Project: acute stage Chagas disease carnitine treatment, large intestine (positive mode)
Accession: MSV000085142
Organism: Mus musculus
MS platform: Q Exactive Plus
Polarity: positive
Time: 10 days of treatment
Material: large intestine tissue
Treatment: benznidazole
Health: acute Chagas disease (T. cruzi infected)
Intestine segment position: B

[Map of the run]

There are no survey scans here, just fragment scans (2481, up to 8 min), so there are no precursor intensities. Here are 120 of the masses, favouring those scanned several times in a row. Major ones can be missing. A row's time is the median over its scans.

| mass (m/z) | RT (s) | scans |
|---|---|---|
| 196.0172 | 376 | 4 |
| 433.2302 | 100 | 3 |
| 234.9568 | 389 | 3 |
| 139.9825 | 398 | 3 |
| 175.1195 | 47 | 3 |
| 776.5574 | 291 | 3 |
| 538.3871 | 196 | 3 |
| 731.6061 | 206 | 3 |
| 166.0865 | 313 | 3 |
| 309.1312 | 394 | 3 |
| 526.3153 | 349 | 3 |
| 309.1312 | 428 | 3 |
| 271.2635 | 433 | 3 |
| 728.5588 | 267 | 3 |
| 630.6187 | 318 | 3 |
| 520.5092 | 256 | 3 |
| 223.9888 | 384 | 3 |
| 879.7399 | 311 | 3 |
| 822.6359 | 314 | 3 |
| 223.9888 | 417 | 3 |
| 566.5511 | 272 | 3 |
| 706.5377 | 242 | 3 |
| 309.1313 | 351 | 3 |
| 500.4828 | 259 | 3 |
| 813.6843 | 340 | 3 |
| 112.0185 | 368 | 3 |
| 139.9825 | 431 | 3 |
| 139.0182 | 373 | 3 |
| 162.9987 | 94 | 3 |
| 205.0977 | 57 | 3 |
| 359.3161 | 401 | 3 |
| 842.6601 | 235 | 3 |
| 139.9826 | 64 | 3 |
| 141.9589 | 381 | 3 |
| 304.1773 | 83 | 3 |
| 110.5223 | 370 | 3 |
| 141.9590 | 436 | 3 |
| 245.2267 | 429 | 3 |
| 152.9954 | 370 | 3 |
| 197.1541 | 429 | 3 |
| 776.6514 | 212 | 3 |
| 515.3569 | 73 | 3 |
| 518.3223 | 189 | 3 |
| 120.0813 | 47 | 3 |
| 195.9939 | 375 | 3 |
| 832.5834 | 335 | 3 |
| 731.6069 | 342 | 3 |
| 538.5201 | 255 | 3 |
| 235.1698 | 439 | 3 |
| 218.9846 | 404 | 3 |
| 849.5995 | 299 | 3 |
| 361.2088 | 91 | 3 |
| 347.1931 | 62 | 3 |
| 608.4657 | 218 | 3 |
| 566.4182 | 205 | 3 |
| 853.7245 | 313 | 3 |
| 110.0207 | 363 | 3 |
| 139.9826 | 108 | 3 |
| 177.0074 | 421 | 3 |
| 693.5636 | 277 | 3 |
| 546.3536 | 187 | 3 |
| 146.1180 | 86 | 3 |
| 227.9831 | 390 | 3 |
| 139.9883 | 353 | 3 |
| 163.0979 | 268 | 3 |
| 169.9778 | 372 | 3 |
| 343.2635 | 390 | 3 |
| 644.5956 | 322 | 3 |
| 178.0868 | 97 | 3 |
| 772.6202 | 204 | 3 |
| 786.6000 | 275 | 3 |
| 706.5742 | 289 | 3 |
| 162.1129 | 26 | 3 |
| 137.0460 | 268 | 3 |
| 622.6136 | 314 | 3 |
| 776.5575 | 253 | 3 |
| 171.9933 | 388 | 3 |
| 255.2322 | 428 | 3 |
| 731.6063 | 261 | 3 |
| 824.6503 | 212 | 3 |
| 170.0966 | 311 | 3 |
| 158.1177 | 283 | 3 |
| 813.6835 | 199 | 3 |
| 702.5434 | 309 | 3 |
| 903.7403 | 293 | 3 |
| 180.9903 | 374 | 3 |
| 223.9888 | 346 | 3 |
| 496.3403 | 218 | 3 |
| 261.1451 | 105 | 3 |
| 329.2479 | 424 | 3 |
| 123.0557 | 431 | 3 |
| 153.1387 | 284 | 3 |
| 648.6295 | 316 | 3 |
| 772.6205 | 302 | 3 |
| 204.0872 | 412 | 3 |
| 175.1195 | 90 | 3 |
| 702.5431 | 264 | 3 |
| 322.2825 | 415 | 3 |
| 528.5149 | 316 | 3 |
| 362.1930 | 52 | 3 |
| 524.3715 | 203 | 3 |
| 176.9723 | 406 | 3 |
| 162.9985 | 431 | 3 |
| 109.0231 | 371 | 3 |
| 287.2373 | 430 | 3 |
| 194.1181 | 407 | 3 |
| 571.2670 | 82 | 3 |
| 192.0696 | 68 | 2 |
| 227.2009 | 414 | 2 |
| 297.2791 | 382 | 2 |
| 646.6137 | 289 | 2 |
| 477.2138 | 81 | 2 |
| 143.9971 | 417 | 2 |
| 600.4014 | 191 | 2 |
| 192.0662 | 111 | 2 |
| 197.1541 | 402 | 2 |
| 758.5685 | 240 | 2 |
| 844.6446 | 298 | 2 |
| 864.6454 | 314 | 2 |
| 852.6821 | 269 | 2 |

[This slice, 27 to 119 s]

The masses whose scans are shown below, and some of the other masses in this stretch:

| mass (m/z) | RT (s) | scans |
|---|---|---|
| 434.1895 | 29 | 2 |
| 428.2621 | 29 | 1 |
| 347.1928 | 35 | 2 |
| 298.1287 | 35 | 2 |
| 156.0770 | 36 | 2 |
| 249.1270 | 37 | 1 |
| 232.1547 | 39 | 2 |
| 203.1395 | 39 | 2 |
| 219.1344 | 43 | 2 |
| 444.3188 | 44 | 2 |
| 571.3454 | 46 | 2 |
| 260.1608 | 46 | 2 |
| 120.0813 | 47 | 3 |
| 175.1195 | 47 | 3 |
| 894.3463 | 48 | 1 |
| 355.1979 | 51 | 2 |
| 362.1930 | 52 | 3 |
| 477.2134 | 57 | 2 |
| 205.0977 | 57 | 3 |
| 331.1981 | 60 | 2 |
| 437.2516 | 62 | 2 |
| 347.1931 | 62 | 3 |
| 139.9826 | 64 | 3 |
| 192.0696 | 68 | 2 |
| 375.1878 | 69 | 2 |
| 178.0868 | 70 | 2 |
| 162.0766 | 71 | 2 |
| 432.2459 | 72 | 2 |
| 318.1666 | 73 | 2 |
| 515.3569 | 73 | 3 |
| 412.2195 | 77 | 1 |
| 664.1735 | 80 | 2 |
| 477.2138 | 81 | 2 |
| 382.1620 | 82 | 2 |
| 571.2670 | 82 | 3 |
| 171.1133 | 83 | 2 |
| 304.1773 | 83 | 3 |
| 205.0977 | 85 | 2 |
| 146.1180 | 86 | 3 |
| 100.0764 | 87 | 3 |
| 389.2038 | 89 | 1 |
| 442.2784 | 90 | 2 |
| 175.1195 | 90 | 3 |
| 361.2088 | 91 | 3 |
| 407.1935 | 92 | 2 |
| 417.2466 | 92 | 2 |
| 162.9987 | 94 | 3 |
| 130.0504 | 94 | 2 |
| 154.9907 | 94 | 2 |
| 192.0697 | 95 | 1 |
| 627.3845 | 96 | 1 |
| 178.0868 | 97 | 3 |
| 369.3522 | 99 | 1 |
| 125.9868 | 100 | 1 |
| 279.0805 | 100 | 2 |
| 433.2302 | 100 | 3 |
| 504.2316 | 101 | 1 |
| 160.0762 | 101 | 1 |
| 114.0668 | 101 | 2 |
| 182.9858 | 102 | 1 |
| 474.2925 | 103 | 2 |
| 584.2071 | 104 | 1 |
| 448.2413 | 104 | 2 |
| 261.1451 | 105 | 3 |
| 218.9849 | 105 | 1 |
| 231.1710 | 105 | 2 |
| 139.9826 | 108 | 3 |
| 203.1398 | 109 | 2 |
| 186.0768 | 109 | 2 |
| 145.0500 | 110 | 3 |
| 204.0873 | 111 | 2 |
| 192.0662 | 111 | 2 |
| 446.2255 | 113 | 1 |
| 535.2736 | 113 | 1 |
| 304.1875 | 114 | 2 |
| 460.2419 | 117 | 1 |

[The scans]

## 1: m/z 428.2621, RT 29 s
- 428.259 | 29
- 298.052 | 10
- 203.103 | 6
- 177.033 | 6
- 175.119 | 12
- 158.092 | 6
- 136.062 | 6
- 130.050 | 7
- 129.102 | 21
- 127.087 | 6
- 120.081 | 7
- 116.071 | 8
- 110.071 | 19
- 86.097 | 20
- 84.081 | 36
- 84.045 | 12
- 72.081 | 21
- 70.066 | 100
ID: Ion C18H34N7O5+, likely [M+H]+ of C18H33N7O5; structure open. Estimated probability 0.75.
Fragment ions: 70.066: C4H8N+; 72.081: C4H10N+; 84.045: C4H6NO+; 84.081: C5H10N+; 86.097: C5H12N+; 110.071: C5H8N3+; 116.071: C5H10NO2+; 120.081: C8H10N+; 127.087: C6H11N2O+; 129.102: C6H13N2O+; 130.050: C5H8NO3+; 158.092: C6H12N3O2+; 175.119: C6H15N4O2+; 203.103: C8H15N2O4+; 428.259: C18H34N7O5+ (precursor)
Chance of each structure for C18H33N7O5 [M+H]+: CC(C)C(N)C(=O)NCC(=O)NC(CCCNC(=N)N)C(=O)N1CCCC1C(=O)O (in silico) 10%; something else 90%

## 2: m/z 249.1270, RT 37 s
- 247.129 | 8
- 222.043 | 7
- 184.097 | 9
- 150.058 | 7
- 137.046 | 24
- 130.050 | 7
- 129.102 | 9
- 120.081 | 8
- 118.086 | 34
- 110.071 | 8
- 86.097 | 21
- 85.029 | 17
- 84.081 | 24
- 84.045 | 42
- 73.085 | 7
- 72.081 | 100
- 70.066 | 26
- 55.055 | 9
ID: [M+H]+ of C10H20N2O3S; probably CSCCC(NC(=O)C(N)C(C)C)C(=O)O or a near isomer. Estimated probability 0.73.
Fragment ions: 55.055: C4H7+; 70.066: C4H8N+; 72.081: C4H10N+; 84.045: C4H6NO+; 84.081: C5H10N+; 85.029: C4H5O2+; 86.097: C5H12N+; 118.086: C5H12NO2+; 120.081: C8H10N+; 129.102: C6H13N2O+; 130.050: C5H8NO3+; 150.058: C5H12NO2S+ loss of C5H9NO; 184.097: C9H14NO3+

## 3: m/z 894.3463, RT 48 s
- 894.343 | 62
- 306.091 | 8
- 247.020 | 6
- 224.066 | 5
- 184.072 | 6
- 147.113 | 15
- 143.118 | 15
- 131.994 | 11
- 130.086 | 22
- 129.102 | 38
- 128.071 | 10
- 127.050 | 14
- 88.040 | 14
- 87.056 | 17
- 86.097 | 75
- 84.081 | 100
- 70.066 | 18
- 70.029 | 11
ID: By mass alone: 147.113 C6H15N2O2+, 127.050 C5H7N2O2+, 88.040 C3H6NO2+, 87.056 C3H7N2O+, 86.097 C5H12N+, 84.081 C5H10N+, 70.066 C4H8N+, 70.029 C3H4NO+. Possible markers: 84.081 (lysine or pipecolate immonium), 70.066 (proline immonium).

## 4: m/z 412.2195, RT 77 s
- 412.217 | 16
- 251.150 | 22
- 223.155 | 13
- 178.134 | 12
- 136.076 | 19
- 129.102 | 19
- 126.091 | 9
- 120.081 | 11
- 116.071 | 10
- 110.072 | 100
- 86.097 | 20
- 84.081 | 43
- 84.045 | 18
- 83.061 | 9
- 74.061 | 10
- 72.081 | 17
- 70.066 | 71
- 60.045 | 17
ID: Best ion formula, uncertain: C18H30N5O6+. Estimated probability 0.54.
Fragment ions: 60.045: C2H6NO+; 70.066: C4H8N+; 72.081: C4H10N+; 74.061: C3H8NO+; 83.061: C4H7N2+; 84.045: C4H6NO+; 84.081: C5H10N+; 86.097: C5H12N+; 110.072: C5H8N3+; 116.071: C5H10NO2+; 120.081: C8H10N+; 126.091: C7H12NO+; 129.102: C6H13N2O+; 136.076: C8H10NO+; 178.134: C10H16N3+; 412.217: C18H30N5O6+ (precursor)

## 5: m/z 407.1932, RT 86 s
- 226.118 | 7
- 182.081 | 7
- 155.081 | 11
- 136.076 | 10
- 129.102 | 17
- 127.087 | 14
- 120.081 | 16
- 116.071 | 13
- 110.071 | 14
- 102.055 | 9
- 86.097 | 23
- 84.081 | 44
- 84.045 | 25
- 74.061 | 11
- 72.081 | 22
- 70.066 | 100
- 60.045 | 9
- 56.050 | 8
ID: Best ion formula, uncertain: C19H27N4O6+. Another ion of the same compound would help confirm this. Estimated probability 0.69.
Fragment ions: 56.050: C3H6N+; 60.045: C2H6NO+; 70.066: C4H8N+; 72.081: C4H10N+; 74.061: C3H8NO+; 84.045: C4H6NO+; 84.081: C5H10N+; 86.097: C5H12N+; 102.055: C4H8NO2+; 110.071: C5H8N3+; 116.071: C5H10NO2+; 120.081: C8H10N+; 127.087: C6H11N2O+; 129.102: C6H13N2O+; 136.076: C8H10NO+; 155.081: C7H11N2O2+; 182.081: C9H12NO3+; 226.118: C10H16N3O3+

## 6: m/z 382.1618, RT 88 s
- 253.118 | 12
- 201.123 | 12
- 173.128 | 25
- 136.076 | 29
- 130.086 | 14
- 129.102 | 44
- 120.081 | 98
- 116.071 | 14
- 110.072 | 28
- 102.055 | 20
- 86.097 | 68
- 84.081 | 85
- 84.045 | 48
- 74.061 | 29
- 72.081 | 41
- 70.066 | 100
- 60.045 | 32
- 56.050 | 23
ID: [M+H]+ of C17H23N3O7; a weak lead is Ser-Glu-Phe, NC(CO)C(=O)NC(CCC(=O)O)C(=O)NC(Cc1ccccc1)C(=O)O or something close to it. Estimated probability 0.51.
Fragment ions: 56.050: C3H6N+; 60.045: C2H6NO+; 70.066: C4H8N+; 72.081: C4H10N+; 74.061: C3H8NO+; 84.045: C4H6NO+; 84.081: C5H10N+; 86.097: C5H12N+; 102.055: C4H8NO2+; 110.072: C5H8N3+; 116.071: C5H10NO2+; 120.081: C8H10N+; 129.102: C6H13N2O+; 130.086: C6H12NO2+; 136.076: C8H10NO+; 173.128: C8H17N2O2+; 201.123: C9H17N2O3+; 253.118: C12H17N2O4+

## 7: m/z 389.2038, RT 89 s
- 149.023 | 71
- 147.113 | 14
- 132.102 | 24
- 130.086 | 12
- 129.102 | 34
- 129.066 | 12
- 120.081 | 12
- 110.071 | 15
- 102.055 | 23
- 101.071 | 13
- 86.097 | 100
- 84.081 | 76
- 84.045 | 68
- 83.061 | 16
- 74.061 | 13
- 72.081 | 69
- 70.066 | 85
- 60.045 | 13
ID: Best ion formula, uncertain: C16H29N4O7+. This scan alone may not settle the call. Estimated probability 0.55.
Fragment ions: 60.045: C2H6NO+; 70.066: C4H8N+; 72.081: C4H10N+; 74.061: C3H8NO+; 83.061: C4H7N2+; 84.045: C4H6NO+; 84.081: C5H10N+; 86.097: C5H12N+; 101.071: C4H9N2O+; 102.055: C4H8NO2+; 110.071: C5H8N3+; 120.081: C8H10N+; 129.066: C5H9N2O2+; 129.102: C6H13N2O+; 130.086: C6H12NO2+; 132.102: C6H14NO2+; 147.113: C6H15N2O2+; 149.023: C8H5O3+
Chance of each structure for C16H28N4O7 [M+H]+: Gln-Glu-Leu, CC(C)CC(NC(=O)C(CCC(=O)O)NC(=O)C(N)CCC(N)=O)C(=O)O 18%; Gln-Glu-Ile, CCC(C)C(NC(=O)C(CCC(=O)O)NC(=O)C(N)CCC(N)=O)C(=O)O 5%; Glu-Gln-Leu, CC(C)CC(NC(=O)C(CCC(N)=O)NC(=O)C(N)CCC(=O)O)C(=O)O 4%; something else 73%

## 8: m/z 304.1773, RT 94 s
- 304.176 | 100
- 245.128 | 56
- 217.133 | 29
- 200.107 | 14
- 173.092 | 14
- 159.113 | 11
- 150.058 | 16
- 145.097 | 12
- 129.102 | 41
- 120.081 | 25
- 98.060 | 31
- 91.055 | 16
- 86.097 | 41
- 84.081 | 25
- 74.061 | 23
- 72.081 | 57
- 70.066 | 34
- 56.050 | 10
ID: Best ion formula, uncertain: C14H26NO6+. This scan alone may not settle the call. Estimated probability 0.80.
Fragment ions: 91.055: C7H7+; 200.107: C13H14NO+; 304.176: C14H26NO6+ (precursor)

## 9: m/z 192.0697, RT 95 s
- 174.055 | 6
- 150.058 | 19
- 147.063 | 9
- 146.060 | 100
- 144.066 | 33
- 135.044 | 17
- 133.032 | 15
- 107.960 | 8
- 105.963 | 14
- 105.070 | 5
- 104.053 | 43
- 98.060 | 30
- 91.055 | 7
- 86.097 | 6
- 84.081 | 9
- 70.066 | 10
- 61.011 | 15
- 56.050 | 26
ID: Best ion formula, uncertain: C7H14NO3S+. Estimated probability 0.90. Likely class: Carboxylic acids and derivatives.
Fragment ions: 56.050: C3H6N+; 61.011: C2H5S+; 70.066: C4H8N+; 84.081: C5H10N+; 86.097: C5H12N+; 91.055: C7H7+; 98.060: C5H8NO+ loss of C2H6O2S; 104.053: C4H10NS+ loss of C3H4O3; 133.032: C5H9O2S+ loss of C2H5NO; 144.066: C6H10NO3+ loss of CH4S; 150.058: C5H12NO2S+ loss of C2H2O

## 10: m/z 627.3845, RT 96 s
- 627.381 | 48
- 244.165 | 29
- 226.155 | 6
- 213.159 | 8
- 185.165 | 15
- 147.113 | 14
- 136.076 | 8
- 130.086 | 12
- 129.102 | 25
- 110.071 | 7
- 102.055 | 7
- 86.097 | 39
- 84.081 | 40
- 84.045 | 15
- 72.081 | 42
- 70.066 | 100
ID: Best ion formula, uncertain: C28H51N8O8+. Estimated probability 0.80.
Fragment ions: 70.066: C4H8N+; 72.081: C4H10N+; 84.045: C4H6NO+; 84.081: C5H10N+; 86.097: C5H12N+; 102.055: C4H8NO2+; 110.071: C5H8N3+; 129.102: C6H13N2O+; 130.086: C6H12NO2+; 136.076: C8H10NO+; 147.113: C6H15N2O2+; 185.165: C10H21N2O+; 226.155: C11H20N3O2+; 627.381: C28H51N8O8+ (precursor)

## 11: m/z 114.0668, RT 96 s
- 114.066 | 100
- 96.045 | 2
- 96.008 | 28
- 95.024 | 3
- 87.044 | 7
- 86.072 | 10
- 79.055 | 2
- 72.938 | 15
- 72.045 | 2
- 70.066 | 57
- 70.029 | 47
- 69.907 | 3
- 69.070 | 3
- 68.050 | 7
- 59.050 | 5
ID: Best ion formula, uncertain: C4H8N3O+.

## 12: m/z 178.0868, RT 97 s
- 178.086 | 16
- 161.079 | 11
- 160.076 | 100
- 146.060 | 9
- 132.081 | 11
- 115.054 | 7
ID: [M+H]+ of C10H11NO2, probably 5-Hydroxytryptophol, OCCc1c[nH]c2ccc(O)cc12. Estimated probability 0.82.
Fragment ions: 115.054: C9H7+ loss of CH5NO2; 132.081: C9H10N+ loss of CH2O2; 146.060: C9H8NO+ loss of CH4O; 160.076: C10H10NO+ loss of H2O; 178.086: C10H12NO2+ (precursor)
Chance of each structure for C10H11NO2 [M+H]+: 5-Hydroxytryptophol, OCCc1c[nH]c2ccc(O)cc12 82%; something else 18%

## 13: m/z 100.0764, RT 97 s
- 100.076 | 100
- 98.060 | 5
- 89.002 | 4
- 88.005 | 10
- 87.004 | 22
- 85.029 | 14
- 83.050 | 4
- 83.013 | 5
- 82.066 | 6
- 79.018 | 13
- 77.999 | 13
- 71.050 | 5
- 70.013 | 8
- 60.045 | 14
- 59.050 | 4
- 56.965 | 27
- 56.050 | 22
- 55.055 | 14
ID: Ion C5H10NO+, likely [M+H]+ of C5H9NO; structure open.

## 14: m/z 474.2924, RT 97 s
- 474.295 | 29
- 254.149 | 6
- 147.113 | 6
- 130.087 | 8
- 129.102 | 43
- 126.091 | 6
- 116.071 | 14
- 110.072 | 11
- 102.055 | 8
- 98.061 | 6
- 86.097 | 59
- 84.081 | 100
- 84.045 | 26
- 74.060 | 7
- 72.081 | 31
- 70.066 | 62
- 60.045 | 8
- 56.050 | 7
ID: Ion C21H40N5O7+, likely [M+H]+ of C21H39N5O7; structure open. Estimated probability 0.76.
Fragment ions: 56.050: C3H6N+; 60.045: C2H6NO+; 70.066: C4H8N+; 72.081: C4H10N+; 74.060: C3H8NO+; 84.045: C4H6NO+; 84.081: C5H10N+; 86.097: C5H12N+; 98.061: C5H8NO+; 102.055: C4H8NO2+; 110.072: C5H8N3+; 116.071: C5H10NO2+; 126.091: C7H12NO+; 129.102: C6H13N2O+; 130.087: C6H12NO2+; 147.113: C6H15N2O2+; 254.149: C12H20N3O3+; 474.295: C21H40N5O7+ (precursor)

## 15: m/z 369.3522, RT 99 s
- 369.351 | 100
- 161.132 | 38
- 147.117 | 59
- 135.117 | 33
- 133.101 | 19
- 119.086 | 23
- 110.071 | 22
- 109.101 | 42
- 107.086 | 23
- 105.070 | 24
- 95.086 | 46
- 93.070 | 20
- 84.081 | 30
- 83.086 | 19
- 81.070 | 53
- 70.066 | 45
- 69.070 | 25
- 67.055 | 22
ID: By mass alone: 161.132 C12H17+, 147.117 C11H15+, 135.117 C10H15+, 133.101 C10H13+, 119.086 C9H11+, 110.071 C5H8N3+, 109.101 C8H13+, 107.086 C8H11+, 105.070 C8H9+, 95.086 C7H11+, 93.070 C7H9+, 84.081 C5H10N+, 83.086 C6H11+, 81.070 C6H9+, 70.066 C4H8N+, 69.070 C5H9+, 67.055 C5H7+. Possible markers: 110.071 (histidine immonium), 84.081 (lysine or pipecolate immonium), 70.066 (proline immonium).

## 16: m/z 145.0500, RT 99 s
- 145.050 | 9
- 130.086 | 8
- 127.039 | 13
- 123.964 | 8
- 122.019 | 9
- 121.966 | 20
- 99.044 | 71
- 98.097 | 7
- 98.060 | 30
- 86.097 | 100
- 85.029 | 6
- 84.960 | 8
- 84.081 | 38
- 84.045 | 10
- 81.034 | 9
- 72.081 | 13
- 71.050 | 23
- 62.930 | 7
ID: Losses from the precursor: H2O to 127.039, CH2O2 to 99.044, C2H2O3 to 71.050. By mass alone: 99.044 C5H7O2+, 85.029 C4H5O2+, 84.045 C4H6NO+, 81.034 C5H5O+, 71.050 C4H7O+.

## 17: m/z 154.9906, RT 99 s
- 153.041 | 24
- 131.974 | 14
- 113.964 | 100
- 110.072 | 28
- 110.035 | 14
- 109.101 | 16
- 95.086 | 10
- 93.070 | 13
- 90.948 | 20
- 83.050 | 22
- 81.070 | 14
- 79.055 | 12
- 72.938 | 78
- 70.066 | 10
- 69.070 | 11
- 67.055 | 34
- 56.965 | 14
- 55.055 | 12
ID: Probably not a sample metabolite as such: iron adduct ion, FeC4H7N2O+. Estimated probability 0.94.

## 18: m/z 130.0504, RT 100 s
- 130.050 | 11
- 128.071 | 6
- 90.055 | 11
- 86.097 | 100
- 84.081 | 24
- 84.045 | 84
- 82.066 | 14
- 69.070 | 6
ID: Ion formula C5H8NO3+; adduct and structure open. Some main peaks are unassigned, so the spectrum may be mixed.

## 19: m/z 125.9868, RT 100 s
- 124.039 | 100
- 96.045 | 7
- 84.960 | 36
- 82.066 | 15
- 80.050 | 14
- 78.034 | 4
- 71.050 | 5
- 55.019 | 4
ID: Not annotated.

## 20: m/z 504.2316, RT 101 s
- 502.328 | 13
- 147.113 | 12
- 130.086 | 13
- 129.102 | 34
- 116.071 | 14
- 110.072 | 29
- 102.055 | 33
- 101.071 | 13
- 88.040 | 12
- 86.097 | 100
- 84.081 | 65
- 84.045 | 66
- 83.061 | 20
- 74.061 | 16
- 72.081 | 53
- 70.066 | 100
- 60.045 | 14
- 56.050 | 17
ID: By mass alone: 147.113 C6H15N2O2+, 116.071 C5H10NO2+, 110.072 C5H8N3+, 102.055 C4H8NO2+, 101.071 C4H9N2O+, 88.040 C3H6NO2+, 86.097 C5H12N+, 84.081 C5H10N+, 84.045 C4H6NO+, 83.061 C4H7N2+, 74.061 C3H8NO+, 72.081 C4H10N+, 70.066 C4H8N+, 60.045 C2H6NO+, 56.050 C3H6N+. Possible markers: 110.072 (histidine immonium), 86.097 (leucine or isoleucine immonium), 84.081 (lysine or pipecolate immonium). Tentative formulas, best first: C29H34N3O3S+ 0.22.

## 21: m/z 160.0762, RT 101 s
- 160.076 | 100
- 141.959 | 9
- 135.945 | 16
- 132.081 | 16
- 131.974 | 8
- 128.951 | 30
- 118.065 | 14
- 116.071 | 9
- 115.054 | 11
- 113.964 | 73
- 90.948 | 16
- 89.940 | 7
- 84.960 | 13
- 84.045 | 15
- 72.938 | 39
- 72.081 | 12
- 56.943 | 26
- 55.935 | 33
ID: Best ion formula, uncertain: C10H10NO+. Another ion of the same compound would help confirm this. Some main peaks are unassigned, so the spectrum may be mixed.

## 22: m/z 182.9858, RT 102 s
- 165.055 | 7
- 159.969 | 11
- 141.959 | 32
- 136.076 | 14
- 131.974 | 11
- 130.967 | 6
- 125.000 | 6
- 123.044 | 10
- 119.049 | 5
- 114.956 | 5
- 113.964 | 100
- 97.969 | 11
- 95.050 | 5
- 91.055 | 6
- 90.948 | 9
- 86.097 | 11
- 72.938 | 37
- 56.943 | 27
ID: Likely inorganic or metal-containing ion. Estimated probability 0.80.

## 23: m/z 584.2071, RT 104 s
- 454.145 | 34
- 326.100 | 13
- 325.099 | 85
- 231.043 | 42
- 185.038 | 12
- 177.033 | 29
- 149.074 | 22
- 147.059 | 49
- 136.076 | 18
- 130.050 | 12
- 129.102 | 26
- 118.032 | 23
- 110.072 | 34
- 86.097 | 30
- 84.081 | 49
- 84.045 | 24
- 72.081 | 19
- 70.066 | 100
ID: Best ion formula, uncertain: C21H38N5O10S2+. Estimated probability 0.59.
Fragment ions: 70.066: C4H8N+; 72.081: C4H10N+; 84.045: C4H6NO+; 84.081: C5H10N+; 86.097: C5H12N+; 110.072: C5H8N3+; 118.032: C4H8NOS+; 129.102: C6H13N2O+; 130.050: C5H8NO3+; 136.076: C8H10NO+; 147.059: C5H11N2OS+; 149.074: C5H13N2OS+; 185.038: C7H9N2O2S+
Chance of each structure for C21H37N5O10S2 [M+H]+: CC(C)(CO)C(O)C(=O)NCCC(=O)NCCSSCC(NC(=O)CCC(N)C(=O)O)C(=O)NCC(=O)O (in silico) 16%; something else 84%

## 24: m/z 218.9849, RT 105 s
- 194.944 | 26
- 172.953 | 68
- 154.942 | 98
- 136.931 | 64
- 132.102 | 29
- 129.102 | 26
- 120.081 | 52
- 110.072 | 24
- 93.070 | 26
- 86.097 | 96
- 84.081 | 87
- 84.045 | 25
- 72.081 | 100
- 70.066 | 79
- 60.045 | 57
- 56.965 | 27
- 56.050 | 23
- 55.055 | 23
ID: Likely inorganic or metal-containing ion. This scan alone may not settle the call. Estimated probability 0.78.

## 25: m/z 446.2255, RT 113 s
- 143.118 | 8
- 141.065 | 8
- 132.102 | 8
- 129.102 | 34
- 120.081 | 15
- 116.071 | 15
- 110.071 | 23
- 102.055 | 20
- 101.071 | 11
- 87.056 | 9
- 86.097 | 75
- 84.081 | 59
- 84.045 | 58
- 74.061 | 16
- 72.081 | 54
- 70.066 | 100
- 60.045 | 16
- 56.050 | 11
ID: Ion C18H32N5O8+, likely [M+H]+ of C18H31N5O8; structure open. Estimated probability 0.90.
Fragment ions: 56.050: C3H6N+; 60.045: C2H6NO+; 70.066: C4H8N+; 72.081: C4H10N+; 74.061: C3H8NO+; 84.045: C4H6NO+; 84.081: C5H10N+; 86.097: C5H12N+; 87.056: C3H7N2O+; 101.071: C4H9N2O+; 102.055: C4H8NO2+; 110.071: C5H8N3+; 116.071: C5H10NO2+; 120.081: C8H10N+; 129.102: C6H13N2O+; 132.102: C6H14NO2+; 143.118: C7H15N2O+

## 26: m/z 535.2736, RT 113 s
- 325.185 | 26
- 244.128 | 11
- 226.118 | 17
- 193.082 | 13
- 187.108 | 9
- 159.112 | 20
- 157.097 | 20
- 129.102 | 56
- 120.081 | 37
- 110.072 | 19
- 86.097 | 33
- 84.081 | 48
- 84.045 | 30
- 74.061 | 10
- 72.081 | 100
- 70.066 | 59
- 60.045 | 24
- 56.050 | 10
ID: Ion C21H39N6O10+, likely [M+H]+ of C21H38N6O10; structure open. Estimated probability 0.92.
Fragment ions: 56.050: C3H6N+; 60.045: C2H6NO+; 70.066: C4H8N+; 72.081: C4H10N+; 74.061: C3H8NO+; 84.045: C4H6NO+; 84.081: C5H10N+; 86.097: C5H12N+; 110.072: C5H8N3+; 120.081: C8H10N+; 129.102: C6H13N2O+; 157.097: C7H13N2O2+; 159.112: C7H15N2O2+; 187.108: C8H15N2O3+; 193.082: C6H13N2O5+; 226.118: C10H16N3O3+; 244.128: C8H16N6O3+•

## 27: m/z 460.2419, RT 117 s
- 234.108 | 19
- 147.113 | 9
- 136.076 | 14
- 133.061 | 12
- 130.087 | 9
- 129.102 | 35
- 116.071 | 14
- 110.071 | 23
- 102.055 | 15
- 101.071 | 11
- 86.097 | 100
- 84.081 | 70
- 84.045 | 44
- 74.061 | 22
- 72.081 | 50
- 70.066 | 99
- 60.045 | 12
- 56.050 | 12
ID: Ion C19H34N5O8+, likely [M+H]+ of C19H33N5O8; structure open. Estimated probability 0.92.
Fragment ions: 56.050: C3H6N+; 60.045: C2H6NO+; 70.066: C4H8N+; 72.081: C4H10N+; 74.061: C3H8NO+; 84.045: C4H6NO+; 84.081: C5H10N+; 86.097: C5H12N+; 101.071: C4H9N2O+; 102.055: C4H8NO2+; 110.071: C5H8N3+; 116.071: C5H10NO2+; 129.102: C6H13N2O+; 130.087: C6H12NO2+; 133.061: C4H9N2O3+; 136.076: C8H10NO+; 147.113: C6H15N2O2+; 234.108: C8H16N3O5+

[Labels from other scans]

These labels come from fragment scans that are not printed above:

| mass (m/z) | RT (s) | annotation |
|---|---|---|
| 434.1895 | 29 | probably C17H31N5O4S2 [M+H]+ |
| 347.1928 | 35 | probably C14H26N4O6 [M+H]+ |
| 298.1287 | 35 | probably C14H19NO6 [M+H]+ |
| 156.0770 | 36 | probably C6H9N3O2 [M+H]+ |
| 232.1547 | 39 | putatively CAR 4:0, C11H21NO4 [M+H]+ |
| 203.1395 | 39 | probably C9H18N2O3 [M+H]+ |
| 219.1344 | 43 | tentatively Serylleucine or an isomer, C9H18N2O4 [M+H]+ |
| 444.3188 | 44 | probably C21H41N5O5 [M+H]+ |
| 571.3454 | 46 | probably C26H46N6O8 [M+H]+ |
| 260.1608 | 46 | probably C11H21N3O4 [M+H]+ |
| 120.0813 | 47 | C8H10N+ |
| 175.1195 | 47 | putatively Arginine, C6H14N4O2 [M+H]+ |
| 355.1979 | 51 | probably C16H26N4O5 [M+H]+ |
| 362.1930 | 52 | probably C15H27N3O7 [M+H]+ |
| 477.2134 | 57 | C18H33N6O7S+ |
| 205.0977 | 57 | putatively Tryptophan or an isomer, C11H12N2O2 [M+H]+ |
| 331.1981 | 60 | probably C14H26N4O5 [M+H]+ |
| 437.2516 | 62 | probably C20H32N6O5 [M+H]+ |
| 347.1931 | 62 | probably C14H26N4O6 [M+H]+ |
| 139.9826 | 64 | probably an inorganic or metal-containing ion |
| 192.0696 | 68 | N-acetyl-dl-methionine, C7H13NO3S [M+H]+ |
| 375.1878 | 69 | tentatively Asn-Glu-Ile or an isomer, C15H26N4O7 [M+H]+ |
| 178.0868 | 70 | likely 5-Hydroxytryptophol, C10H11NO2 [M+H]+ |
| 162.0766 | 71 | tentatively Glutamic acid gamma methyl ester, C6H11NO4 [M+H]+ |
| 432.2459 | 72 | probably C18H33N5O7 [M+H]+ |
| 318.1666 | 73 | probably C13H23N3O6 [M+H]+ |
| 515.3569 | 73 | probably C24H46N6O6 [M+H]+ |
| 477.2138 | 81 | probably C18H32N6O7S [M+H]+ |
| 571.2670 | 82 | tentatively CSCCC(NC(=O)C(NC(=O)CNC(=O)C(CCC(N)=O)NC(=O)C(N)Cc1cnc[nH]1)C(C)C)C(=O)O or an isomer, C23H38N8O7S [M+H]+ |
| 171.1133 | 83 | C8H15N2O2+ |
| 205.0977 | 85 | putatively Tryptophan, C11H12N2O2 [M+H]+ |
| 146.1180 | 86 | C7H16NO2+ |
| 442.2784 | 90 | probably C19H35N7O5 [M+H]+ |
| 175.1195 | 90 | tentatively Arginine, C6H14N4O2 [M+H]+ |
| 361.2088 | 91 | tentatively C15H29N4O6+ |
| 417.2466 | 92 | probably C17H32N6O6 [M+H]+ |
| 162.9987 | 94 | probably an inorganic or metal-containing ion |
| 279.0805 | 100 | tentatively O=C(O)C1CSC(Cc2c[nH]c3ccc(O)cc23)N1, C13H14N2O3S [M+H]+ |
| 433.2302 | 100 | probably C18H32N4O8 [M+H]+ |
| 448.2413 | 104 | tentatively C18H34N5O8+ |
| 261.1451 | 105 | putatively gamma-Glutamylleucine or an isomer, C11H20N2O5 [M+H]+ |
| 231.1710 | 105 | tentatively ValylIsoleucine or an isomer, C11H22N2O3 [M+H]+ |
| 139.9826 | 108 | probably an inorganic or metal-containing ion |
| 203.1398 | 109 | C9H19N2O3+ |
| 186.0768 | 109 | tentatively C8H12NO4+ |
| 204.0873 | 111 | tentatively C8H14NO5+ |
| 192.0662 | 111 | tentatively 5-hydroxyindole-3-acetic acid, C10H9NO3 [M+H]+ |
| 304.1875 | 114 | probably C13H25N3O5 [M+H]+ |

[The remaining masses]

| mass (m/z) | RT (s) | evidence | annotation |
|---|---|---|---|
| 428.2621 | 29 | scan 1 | probably C18H33N7O5 [M+H]+ |
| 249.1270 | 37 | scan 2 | likely CSCCC(NC(=O)C(N)C(C)C)C(=O)O or an isomer, C10H20N2O3S [M+H]+ |
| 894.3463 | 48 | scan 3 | unknown |
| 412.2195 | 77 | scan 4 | tentatively C18H30N5O6+ |
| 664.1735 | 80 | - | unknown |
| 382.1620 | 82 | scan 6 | tentatively Ser-Glu-Phe or an isomer, C17H23N3O7 [M+H]+ |
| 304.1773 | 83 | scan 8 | tentatively C14H26NO6+ |
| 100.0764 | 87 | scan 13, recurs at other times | probably C5H9NO [M+H]+ (perhaps background, or a peak's tail) |
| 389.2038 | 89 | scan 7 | tentatively C16H29N4O7+ |
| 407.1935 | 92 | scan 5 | tentatively C19H27N4O6+ |
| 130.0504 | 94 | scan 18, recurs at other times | probably C5H8NO3+ (the spectrum may be mixed) (perhaps background, or a peak's tail) |
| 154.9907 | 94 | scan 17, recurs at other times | probably an iron adduct ion (perhaps background, or a peak's tail) |
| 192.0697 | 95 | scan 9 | tentatively C7H14NO3S+ |
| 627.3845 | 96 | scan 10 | tentatively C28H51N8O8+ |
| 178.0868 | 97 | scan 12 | likely 5-Hydroxytryptophol, C10H11NO2 [M+H]+ |
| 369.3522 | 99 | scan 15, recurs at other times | unknown (perhaps background, or a peak's tail) |
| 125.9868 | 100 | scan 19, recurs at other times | unknown (perhaps background, or a peak's tail) |
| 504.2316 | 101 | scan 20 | unknown |
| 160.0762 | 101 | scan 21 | tentatively C10H10NO+ (the spectrum may be mixed) |
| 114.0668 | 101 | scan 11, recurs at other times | tentatively C4H8N3O+ (perhaps background, or a peak's tail) |
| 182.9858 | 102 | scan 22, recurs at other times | probably an inorganic or metal-containing ion (perhaps background, or a peak's tail) |
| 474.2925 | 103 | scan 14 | probably C21H39N5O7 [M+H]+ |
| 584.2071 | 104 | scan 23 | tentatively C21H38N5O10S2+ |
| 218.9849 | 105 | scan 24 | probably an inorganic or metal-containing ion |
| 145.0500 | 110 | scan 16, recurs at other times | unknown (perhaps background, or a peak's tail) |
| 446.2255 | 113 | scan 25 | probably C18H31N5O8 [M+H]+ |
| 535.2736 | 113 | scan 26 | probably C21H38N6O10 [M+H]+ |
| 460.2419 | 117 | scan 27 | probably C19H33N5O8 [M+H]+ |